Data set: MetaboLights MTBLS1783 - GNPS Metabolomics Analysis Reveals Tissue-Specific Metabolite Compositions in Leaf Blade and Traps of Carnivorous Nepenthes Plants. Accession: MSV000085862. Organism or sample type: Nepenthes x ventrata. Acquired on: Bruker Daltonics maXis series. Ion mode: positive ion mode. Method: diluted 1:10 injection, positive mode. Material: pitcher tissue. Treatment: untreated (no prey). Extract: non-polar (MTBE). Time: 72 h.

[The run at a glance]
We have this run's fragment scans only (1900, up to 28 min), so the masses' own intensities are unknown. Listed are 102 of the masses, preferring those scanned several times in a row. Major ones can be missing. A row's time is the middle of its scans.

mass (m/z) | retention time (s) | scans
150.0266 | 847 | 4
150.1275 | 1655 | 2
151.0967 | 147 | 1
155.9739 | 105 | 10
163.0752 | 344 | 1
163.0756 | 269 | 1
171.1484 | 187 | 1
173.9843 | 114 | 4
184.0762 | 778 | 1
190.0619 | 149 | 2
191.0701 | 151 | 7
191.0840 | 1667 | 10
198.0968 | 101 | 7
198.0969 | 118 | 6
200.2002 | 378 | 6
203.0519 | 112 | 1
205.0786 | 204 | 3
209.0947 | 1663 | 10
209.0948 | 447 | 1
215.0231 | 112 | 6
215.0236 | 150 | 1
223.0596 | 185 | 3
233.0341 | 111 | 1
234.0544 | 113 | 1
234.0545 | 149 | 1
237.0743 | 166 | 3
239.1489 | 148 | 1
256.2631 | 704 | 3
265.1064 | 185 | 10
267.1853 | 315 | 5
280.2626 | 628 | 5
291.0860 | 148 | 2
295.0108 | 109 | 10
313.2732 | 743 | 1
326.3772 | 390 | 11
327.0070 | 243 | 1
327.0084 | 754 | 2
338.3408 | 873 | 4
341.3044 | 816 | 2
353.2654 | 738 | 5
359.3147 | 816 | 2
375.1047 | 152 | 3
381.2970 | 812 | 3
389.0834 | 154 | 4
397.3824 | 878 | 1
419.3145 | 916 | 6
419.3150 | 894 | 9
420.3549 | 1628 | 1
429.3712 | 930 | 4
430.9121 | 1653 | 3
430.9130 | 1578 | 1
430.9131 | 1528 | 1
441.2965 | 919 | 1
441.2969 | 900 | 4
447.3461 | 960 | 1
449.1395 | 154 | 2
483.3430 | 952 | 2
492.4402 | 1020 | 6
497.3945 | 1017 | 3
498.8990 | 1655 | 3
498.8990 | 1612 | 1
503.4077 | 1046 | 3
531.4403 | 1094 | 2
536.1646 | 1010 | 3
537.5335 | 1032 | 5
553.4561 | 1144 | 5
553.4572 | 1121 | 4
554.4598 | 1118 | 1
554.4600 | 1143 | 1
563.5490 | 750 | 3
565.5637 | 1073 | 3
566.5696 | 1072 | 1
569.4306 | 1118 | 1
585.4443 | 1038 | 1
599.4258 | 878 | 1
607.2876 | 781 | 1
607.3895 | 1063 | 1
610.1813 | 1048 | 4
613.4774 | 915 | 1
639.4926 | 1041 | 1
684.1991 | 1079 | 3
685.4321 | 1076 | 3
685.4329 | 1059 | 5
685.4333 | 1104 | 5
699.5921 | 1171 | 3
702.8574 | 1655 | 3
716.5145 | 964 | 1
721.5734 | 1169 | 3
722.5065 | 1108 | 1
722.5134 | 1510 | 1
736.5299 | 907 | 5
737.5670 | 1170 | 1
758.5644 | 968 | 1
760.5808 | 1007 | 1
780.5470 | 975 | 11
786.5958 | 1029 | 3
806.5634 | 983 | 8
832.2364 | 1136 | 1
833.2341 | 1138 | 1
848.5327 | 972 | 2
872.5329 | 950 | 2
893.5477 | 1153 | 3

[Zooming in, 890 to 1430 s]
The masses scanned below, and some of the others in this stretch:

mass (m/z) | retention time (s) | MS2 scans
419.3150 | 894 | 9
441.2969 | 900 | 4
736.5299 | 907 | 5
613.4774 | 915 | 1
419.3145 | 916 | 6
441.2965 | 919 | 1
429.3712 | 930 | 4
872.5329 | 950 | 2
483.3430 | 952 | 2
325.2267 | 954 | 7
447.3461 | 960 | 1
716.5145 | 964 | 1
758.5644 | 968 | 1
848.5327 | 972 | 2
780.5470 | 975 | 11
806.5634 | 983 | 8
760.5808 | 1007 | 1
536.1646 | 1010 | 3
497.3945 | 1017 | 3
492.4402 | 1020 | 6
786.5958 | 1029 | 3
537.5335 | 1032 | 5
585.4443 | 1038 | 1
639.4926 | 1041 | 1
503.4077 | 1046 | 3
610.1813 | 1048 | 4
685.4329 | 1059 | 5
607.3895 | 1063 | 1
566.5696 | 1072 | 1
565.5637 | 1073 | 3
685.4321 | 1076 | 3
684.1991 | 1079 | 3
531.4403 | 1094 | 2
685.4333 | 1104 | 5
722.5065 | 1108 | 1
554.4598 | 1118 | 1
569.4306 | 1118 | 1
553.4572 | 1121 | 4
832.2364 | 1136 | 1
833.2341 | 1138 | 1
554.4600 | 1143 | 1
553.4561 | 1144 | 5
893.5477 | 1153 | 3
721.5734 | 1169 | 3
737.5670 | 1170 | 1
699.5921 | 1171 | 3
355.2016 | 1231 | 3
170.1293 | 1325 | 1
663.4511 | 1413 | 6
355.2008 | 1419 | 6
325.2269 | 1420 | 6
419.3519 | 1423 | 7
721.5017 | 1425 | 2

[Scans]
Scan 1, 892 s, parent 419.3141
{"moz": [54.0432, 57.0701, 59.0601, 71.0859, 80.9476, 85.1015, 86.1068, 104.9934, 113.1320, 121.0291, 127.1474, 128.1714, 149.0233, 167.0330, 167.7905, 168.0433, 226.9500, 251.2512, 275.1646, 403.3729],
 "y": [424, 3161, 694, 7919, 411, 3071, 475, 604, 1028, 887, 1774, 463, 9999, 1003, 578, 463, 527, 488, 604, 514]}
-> Peaks explained: 149.0233 C8H5O3+, 71.0859 C5H11+. Best formula C26H42O4 as [M+H]+; not identified further.

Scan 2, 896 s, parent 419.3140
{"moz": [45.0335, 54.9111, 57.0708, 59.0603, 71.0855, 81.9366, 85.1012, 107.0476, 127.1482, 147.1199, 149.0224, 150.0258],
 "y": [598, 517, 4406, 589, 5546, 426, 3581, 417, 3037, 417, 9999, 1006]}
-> Fragment formulas: 149.0224 C8H5O3+, 85.1012 C6H13+, 71.0855 C5H11+, 57.0708 C4H9+. Ion C26H43O4+; neutral C26H42O4, RDBE 6; structure open.

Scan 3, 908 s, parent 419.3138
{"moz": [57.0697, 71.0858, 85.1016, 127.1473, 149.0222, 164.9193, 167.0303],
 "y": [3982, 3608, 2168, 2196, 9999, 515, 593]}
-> Fragments: 149.0222 C8H5O3+, 71.0858 C5H11+, 57.0697 C4H9+. C26H43O4+ fits the precursor's mass; [M+H]+ of C26H42O4. Structure not assigned.

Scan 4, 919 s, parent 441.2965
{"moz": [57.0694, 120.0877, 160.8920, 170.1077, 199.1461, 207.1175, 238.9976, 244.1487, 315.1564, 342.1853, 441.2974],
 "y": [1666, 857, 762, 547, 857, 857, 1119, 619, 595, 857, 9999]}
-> Comes out with scan 3, and together they fit one molecule, C26H42O4, as [M+H]+ there and [M+Na]+ here. Assigned ions: 207.1175 C16H15+, 57.0694 C4H9+. [M+Na]+ of C26H42O4; a weak lead is Diisononyl phthalate, CC(C)CCCCCCOC(=O)c1ccccc1C(=O)OCCCCCCC(C)C or something close to it. (p = 0.61)

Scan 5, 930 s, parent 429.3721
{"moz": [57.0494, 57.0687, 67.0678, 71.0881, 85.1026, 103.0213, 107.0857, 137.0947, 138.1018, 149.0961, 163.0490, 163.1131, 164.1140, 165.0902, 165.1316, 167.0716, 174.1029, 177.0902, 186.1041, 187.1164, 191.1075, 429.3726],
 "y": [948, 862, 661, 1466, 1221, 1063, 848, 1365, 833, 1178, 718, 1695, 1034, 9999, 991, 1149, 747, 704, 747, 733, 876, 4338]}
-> Ion formula C29H49O2+; adduct and structure open. (p = 0.94)

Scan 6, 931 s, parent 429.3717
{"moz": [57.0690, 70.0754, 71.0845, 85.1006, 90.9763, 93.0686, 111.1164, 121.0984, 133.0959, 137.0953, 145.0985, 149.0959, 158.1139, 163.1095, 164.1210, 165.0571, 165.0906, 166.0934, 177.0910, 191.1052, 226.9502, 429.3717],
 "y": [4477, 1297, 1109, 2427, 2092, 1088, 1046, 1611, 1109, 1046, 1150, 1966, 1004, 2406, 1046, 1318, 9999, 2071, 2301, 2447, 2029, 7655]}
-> Ion formula C29H49O2+; adduct and structure open. (p = 0.97)

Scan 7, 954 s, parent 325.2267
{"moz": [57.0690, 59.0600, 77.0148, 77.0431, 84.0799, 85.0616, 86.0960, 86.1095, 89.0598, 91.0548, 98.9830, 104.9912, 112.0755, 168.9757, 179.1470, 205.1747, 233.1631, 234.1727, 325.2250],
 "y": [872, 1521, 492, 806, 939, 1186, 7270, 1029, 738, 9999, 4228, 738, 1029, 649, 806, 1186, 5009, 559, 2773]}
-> Assigned product ions: 91.0548 C7H7+, 86.0960 C5H12N+. Ion formula C21H29N2O+; adduct and structure open. (p = 1.00)

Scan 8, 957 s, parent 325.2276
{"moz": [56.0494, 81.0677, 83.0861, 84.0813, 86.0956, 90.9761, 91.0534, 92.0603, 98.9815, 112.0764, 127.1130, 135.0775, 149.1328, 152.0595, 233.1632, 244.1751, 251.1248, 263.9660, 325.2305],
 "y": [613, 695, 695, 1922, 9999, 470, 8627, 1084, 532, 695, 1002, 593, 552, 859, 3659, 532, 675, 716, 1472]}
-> Peaks explained: 233.1632 C14H21N2O+, 112.0764 C6H10NO+, 91.0534 C7H7+, 86.0956 C5H12N+, 84.0813 C5H10N+, 56.0494 C3H6N+. [M]+, C21H29N2O, CC[N+](CC)(CC(=O)Nc1c(C)cccc1C)Cc1ccccc1, Denatonium [level 2]

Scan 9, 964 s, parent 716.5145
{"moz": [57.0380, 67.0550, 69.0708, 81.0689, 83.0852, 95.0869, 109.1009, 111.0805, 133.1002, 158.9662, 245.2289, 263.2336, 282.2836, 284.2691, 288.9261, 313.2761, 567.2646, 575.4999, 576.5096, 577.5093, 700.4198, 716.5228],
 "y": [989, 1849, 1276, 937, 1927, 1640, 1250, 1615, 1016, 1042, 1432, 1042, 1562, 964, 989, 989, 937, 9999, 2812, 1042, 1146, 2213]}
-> Neutral losses: C2H8NO4P to 575.4999. Assigned product ions: 576.5096 C33H71NO4P+, 575.4999 C37H67O4+, 83.0852 C6H11+, 67.0550 C5H7+. Likely formula C39H74NO8P ([M+H]+, ion C39H75NO8P+). (p = 0.75)

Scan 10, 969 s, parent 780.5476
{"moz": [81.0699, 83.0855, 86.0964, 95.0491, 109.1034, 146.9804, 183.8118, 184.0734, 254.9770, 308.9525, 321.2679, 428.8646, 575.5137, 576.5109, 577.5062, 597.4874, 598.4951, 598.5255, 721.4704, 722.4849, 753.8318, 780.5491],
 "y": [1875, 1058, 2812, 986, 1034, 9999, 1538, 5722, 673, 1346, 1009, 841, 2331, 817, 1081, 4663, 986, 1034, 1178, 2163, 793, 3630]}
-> Assigned product ions: 146.9804 C2H5NaO4P+, 86.0964 C5H12N+, 81.0699 C6H9+. [M+Na]+ of PC 34:2, C42H80NO8P. (p = 0.93)

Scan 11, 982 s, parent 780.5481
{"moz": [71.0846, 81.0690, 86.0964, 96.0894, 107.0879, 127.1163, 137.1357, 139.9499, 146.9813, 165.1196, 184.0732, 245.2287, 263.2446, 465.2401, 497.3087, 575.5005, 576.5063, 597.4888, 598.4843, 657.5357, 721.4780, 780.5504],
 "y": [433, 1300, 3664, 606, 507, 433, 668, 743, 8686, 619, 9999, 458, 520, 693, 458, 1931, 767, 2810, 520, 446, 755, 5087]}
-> Fragments: 721.4780 C39H71NaO8P+, 465.2401 C23H39NaO6P+, 146.9813 C2H5NaO4P+, 139.9499 C2NNaO3P+, 86.0964 C5H12N+, 81.0690 C6H9+. Ion formula C42H80NNaO8P+; adduct and structure open. (p = 0.99)

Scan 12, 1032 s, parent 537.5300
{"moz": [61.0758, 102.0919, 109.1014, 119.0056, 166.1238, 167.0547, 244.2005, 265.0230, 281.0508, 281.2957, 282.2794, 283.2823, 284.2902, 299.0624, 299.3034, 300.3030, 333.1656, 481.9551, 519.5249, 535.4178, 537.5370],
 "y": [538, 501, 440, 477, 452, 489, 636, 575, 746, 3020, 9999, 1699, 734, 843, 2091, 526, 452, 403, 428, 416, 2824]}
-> Peaks explained: 299.3034 C18H39N2O+, 282.2794 C18H36NO+, 281.2957 C18H37N2+. [M+H]+ of C34H68N2O2; a weak lead is N-[2-(hexadecanoylamino)ethyl]hexadecanamide, CCCCCCCCCCCCCCCC(=O)NCCNC(=O)CCCCCCCCCCCCCCC or something close to it. (p = 0.63)

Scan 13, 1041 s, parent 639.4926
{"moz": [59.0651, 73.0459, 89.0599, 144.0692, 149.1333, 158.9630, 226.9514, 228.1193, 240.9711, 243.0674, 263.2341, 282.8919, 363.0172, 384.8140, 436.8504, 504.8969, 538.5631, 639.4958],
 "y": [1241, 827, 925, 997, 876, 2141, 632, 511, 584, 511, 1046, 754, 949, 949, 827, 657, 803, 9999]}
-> Small ions: 149.1333 C11H17+, 89.0599 C4H9O2+. Often a marker: 89.0599 (polyethylene glycol unit); isomers are possible.

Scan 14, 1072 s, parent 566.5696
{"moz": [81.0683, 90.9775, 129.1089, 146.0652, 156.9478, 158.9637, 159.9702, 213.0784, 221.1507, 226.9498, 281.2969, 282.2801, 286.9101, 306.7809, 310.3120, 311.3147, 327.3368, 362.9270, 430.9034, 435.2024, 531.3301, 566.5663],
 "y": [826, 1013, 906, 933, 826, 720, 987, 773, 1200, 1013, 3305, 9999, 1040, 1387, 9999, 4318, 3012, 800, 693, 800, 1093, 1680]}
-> [M+H]+ of C36H72N2O2; a weak lead is N-[2-(hexadecanoylamino)ethyl]octadecanamide, CCCCCCCCCCCCCCCCCC(=O)NCCNC(=O)CCCCCCCCCCCCCCC or something close to it. The selected precursor is its M+1 isotope peak. (p = 0.62)

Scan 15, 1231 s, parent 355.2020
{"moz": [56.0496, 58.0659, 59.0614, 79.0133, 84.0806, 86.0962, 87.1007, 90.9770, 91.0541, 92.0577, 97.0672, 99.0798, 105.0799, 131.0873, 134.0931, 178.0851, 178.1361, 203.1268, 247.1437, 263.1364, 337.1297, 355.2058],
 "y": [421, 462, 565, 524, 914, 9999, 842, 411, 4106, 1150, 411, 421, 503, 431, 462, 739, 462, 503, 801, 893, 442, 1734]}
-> Small ions: 91.0541 C7H7+, 86.0962 C5H12N+, 84.0806 C5H10N+, 59.0614 C2H7N2+. Often a marker: 91.0541 (benzyl or tropylium), 86.0962 (leucine or isoleucine immonium); isomers are possible. Candidate ion formulas, none certain: C21H27N2O3+, score 0.11.

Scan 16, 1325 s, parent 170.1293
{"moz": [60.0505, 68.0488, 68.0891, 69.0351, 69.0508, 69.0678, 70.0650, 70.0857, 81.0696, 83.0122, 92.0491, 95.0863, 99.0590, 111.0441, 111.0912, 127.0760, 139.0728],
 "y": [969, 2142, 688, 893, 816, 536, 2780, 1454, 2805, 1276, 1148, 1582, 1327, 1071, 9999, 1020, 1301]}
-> Small ions: 127.0760 C7H11O2+, 111.0912 C6H11N2+, 95.0863 C7H11+, 81.0696 C6H9+, 70.0650 C4H8N+. Often a marker: 70.0650 (proline immonium); isomers are possible. Candidate ion formulas, none certain: C8H16N3O+, score 0.20.

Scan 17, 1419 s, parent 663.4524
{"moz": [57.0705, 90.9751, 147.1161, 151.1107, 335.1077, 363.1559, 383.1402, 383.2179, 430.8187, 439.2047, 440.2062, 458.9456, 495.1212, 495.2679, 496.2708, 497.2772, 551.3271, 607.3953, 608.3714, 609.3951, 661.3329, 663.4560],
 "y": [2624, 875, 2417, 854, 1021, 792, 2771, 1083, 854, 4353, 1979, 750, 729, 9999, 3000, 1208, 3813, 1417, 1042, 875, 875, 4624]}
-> Neutral losses: C4H8 to 607.3953. Fragment formulas: 495.2679 C30H40O4P+, 439.2047 C26H32O4P+. [M+H]+ of C42H63O4P; probably Tris(2,4-di-tert-butylphenyl)phosphate, CC(C)(C)c1ccc(OP(=O)(Oc2ccc(C(C)(C)C)cc2C(C)(C)C)Oc2ccc(C(C)(C)C)cc2C(C)(C)C)c(C(C)(C)C)c1 or a near isomer. (p = 0.70).
Candidates for C42H63O4P [M+H]+, with the chance of each: Tris(2,4-di-tert-butylphenyl)phosphate, CC(C)(C)c1ccc(OP(=O)(Oc2ccc(C(C)(C)C)cc2C(C)(C)C)Oc2ccc(C(C)(C)C)cc2C(C)(C)C)c(C(C)(C)C)c1: 39%; other: 61%

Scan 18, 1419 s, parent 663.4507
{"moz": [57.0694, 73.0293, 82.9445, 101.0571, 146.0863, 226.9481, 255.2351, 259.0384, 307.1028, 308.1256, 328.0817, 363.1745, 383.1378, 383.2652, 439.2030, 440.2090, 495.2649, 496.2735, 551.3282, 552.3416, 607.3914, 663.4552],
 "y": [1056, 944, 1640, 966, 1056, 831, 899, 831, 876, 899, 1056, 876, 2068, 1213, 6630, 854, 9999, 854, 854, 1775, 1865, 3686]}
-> Neutral losses: C4H8 to 607.3914. Assigned ions: 607.3914 C38H56O4P+, 551.3282 C34H48O4P+, 495.2649 C30H40O4P+, 439.2030 C26H32O4P+, 383.1378 C22H24O4P+, 57.0694 C4H9+. Likely formula C42H63O4P ([M+H]+, ion C42H64O4P+). (p = 0.87).
Candidates for C42H63O4P [M+H]+, with the chance of each: Tris(2,4-di-tert-butylphenyl)phosphate, CC(C)(C)c1ccc(OP(=O)(Oc2ccc(C(C)(C)C)cc2C(C)(C)C)Oc2ccc(C(C)(C)C)cc2C(C)(C)C)c(C(C)(C)C)c1: 32%; tris(2,6-ditert-butylphenyl) phosphate, CC(C)(C)c1cccc(C(C)(C)C)c1OP(=O)(Oc1c(C(C)(C)C)cccc1C(C)(C)C)Oc1c(C(C)(C)C)cccc1C(C)(C)C: 9%; tris(2,5-ditert-butylphenyl) phosphate, CC(C)(C)c1ccc(C(C)(C)C)c(OP(=O)(Oc2cc(C(C)(C)C)ccc2C(C)(C)C)Oc2cc(C(C)(C)C)ccc2C(C)(C)C)c1: 9%; tris(2,3-ditert-butylphenyl) phosphate, CC(C)(C)c1cccc(OP(=O)(Oc2cccc(C(C)(C)C)c2C(C)(C)C)Oc2cccc(C(C)(C)C)c2C(C)(C)C)c1C(C)(C)C: 6%; CC(C)(C)c1cc(OP(=O)(Oc2ccc(C(C)(C)C)cc2C(C)(C)C)Oc2ccc(C(C)(C)C)cc2C(C)(C)C)cc(C(C)(C)C)c1: 4%; other: 40%

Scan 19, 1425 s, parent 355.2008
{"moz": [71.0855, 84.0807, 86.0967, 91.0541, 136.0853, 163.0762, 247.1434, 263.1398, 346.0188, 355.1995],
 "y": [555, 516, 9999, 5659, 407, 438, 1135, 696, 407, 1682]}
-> Small ions: 91.0541 C7H7+, 86.0967 C5H12N+, 84.0807 C5H10N+, 71.0855 C5H11+. Often a marker: 91.0541 (benzyl or tropylium), 86.0967 (leucine or isoleucine immonium); isomers are possible. Candidate ion formulas, none certain: C21H27N2O3+, score 0.70. If right, neutral C21H26N2O3, [M+H]+.

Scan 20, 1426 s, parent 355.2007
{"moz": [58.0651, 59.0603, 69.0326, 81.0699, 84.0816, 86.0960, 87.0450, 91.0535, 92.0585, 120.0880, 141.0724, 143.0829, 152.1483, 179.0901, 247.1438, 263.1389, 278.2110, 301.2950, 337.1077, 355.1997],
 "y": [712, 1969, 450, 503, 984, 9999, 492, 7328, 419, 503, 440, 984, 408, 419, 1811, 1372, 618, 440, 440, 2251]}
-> Small ions: 86.0960 C5H12N+, 84.0816 C5H10N+, 81.0699 C6H9+, 59.0603 C2H7N2+, 58.0651 C3H8N+. Often a marker: 86.0960 (leucine or isoleucine immonium); isomers are possible. Candidate ion formulas, none certain: C21H27N2O3+, score 0.70. If right, neutral C21H26N2O3, [M+H]+.

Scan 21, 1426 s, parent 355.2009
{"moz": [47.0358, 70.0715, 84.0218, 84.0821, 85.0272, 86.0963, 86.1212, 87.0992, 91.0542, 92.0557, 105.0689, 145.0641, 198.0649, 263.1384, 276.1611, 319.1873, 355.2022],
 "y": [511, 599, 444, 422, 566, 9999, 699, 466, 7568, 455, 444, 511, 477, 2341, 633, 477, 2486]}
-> Candidate ion formulas, none certain: C21H27N2O3+, score 0.56. If right, neutral C21H26N2O3, [M+H]+. Assuming C21H27N2O3+: peaks explained: 263.1384 C14H19N2O3+, 145.0641 C10H9O+, 105.0689 C8H9+, 91.0542 C7H7+, 86.0963 C5H12N+, 85.0272 C4H5O2+.

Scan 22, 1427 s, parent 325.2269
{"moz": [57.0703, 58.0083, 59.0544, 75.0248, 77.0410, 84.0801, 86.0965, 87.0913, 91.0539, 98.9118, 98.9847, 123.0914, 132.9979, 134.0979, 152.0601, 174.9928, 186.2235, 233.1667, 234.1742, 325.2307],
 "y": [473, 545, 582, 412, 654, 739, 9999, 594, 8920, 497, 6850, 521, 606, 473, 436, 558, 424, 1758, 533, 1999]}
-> Peaks explained: 123.0914 C7H11N2+, 91.0539 C7H7+, 87.0913 C4H11N2+, 86.0965 C5H12N+, 84.0801 C5H10N+, 57.0703 C4H9+. [M]+ of C21H29N2O, probably Denatonium, CC[N+](CC)(CC(=O)Nc1c(C)cccc1C)Cc1ccccc1. (p = 0.87).
Candidates for C21H29N2O [M]+, with the chance of each: Denatonium, CC[N+](CC)(CC(=O)Nc1c(C)cccc1C)Cc1ccccc1: 87%; other: 13%

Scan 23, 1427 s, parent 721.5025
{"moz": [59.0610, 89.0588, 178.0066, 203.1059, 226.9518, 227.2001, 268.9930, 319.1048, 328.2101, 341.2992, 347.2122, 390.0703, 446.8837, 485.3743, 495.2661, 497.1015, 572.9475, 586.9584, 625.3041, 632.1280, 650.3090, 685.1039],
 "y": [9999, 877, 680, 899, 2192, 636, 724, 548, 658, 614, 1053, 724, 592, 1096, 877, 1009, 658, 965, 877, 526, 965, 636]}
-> Small ions: 89.0588 C4H9O2+, 59.0610 C2H7N2+.

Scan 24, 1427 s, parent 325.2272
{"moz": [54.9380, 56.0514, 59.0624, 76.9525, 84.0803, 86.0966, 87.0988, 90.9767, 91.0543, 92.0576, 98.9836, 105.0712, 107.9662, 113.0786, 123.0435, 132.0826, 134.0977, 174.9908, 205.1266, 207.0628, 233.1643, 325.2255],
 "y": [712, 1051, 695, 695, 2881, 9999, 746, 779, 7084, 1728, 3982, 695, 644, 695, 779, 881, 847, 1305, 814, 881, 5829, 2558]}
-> Small ions: 91.0543 C7H7+, 86.0966 C5H12N+, 84.0803 C5H10N+. Often a marker: 91.0543 (benzyl or tropylium), 86.0966 (leucine or isoleucine immonium), 84.0803 (lysine or pipecolate immonium); isomers are possible. Candidate ion formulas, none certain: C21H29N2O+, score 0.10. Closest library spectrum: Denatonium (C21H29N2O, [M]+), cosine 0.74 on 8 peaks; too weak to name it.

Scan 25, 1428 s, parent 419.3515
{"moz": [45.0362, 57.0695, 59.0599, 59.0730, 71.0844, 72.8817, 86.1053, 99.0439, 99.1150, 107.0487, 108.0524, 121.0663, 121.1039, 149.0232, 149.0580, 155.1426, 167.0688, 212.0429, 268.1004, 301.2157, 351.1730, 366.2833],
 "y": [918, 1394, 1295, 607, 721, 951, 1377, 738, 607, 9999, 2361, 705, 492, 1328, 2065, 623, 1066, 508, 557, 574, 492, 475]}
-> Assigned ions: 167.0688 C9H11O3+, 107.0487 C7H7O+, 99.0439 C5H7O2+, 57.0695 C4H9+. Best ion formula, uncertain: C27H47O3+. (p = 0.85).
Candidates for C27H46O3 [M+H]+, with the chance of each: octadecyl 3-(4-hydroxyphenyl)propanoate, CCCCCCCCCCCCCCCCCCOC(=O)CCc1ccc(O)cc1: 10%; 3-(4-octadecoxyphenyl)propanoic acid, CCCCCCCCCCCCCCCCCCOc1ccc(CCC(=O)O)cc1: 4%; nonadecyl 2-(4-hydroxyphenyl)acetate, CCCCCCCCCCCCCCCCCCCOC(=O)Cc1ccc(O)cc1: 3%; octadecyl 3-(2-hydroxyphenyl)propanoate, CCCCCCCCCCCCCCCCCCOC(=O)CCc1ccccc1O: 3%; methyl 2-(4-octadecoxyphenyl)acetate, CCCCCCCCCCCCCCCCCCOc1ccc(CC(=O)OC)cc1: 3%; other: 77%

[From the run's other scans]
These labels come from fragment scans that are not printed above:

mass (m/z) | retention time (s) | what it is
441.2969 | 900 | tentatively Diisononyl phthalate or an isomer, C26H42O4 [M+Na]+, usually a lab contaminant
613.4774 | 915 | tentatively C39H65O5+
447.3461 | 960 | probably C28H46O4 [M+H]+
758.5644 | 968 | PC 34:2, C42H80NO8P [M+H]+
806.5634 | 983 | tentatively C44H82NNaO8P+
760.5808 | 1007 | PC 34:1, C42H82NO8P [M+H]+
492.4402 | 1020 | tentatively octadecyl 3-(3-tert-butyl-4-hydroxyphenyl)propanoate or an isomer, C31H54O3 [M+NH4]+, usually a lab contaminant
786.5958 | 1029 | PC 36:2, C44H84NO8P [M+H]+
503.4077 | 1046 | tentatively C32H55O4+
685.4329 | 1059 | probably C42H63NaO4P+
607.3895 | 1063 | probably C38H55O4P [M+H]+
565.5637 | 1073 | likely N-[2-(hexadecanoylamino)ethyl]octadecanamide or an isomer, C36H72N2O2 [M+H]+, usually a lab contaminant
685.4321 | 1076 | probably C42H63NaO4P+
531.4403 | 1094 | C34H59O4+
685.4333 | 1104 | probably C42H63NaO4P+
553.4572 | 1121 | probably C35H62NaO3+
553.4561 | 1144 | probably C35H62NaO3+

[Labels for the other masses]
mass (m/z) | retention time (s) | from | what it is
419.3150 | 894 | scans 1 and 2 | probably C26H42O4 [M+H]+
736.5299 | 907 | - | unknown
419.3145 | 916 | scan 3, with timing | probably [M+H]+ of the molecule that gives 441.2965 (tentatively Diisononyl phthalate or an isomer), usually a lab contaminant
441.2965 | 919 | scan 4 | tentatively Diisononyl phthalate or an isomer, C26H42O4 [M+Na]+, usually a lab contaminant
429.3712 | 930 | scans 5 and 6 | C29H49O2+
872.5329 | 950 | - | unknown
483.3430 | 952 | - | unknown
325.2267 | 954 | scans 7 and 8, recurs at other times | putatively Denatonium, C21H29N2O [M]+, usually a lab contaminant (perhaps background, or a peak's tail)
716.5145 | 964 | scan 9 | probably C39H74NO8P [M+H]+
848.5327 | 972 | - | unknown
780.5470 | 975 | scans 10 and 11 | PC 34:2, C42H80NO8P [M+Na]+
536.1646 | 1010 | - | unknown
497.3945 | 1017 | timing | probably [M+Na]+ of the molecule that gives 492.4402 (C31H54O3), usually a lab contaminant
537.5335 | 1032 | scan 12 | tentatively N-[2-(hexadecanoylamino)ethyl]hexadecanamide or an isomer, C34H68N2O2 [M+H]+, usually a lab contaminant
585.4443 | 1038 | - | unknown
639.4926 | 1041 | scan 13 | unknown
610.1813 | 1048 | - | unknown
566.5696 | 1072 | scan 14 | perhaps an isotope peak of C36H73N2O2+
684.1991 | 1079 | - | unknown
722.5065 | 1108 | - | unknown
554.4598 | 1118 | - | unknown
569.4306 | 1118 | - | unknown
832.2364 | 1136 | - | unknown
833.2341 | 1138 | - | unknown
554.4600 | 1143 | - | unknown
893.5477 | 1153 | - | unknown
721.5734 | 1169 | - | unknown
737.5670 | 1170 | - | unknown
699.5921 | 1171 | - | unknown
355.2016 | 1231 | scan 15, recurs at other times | unknown (perhaps background, or a peak's tail)
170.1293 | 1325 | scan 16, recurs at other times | unknown (perhaps background, or a peak's tail)
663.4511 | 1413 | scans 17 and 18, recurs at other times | likely Tris(2,4-di-tert-butylphenyl)phosphate or an isomer, C42H63O4P [M+H]+, usually a lab contaminant (perhaps background, or a peak's tail)
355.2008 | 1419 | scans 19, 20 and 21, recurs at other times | unknown (perhaps background, or a peak's tail)
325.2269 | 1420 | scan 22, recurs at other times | likely Denatonium, C21H29N2O [M]+, usually a lab contaminant (perhaps background, or a peak's tail)
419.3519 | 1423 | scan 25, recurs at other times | tentatively C27H47O3+ (perhaps background, or a peak's tail)
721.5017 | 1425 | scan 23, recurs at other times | unknown (perhaps background, or a peak's tail)

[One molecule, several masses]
- At 919 s, 2 masses probably come from one molecule, tentatively Diisononyl phthalate or an isomer (C26H42O4), usually a lab contaminant: 441.2965 [M+Na]+ and 419.3145 [M+H]+.
- At 1020 s, 2 masses probably come from one molecule, tentatively octadecyl 3-(3-tert-butyl-4-hydroxyphenyl)propanoate or an isomer (C31H54O3), usually a lab contaminant: 492.4402 [M+NH4]+ and 497.3945 [M+Na]+.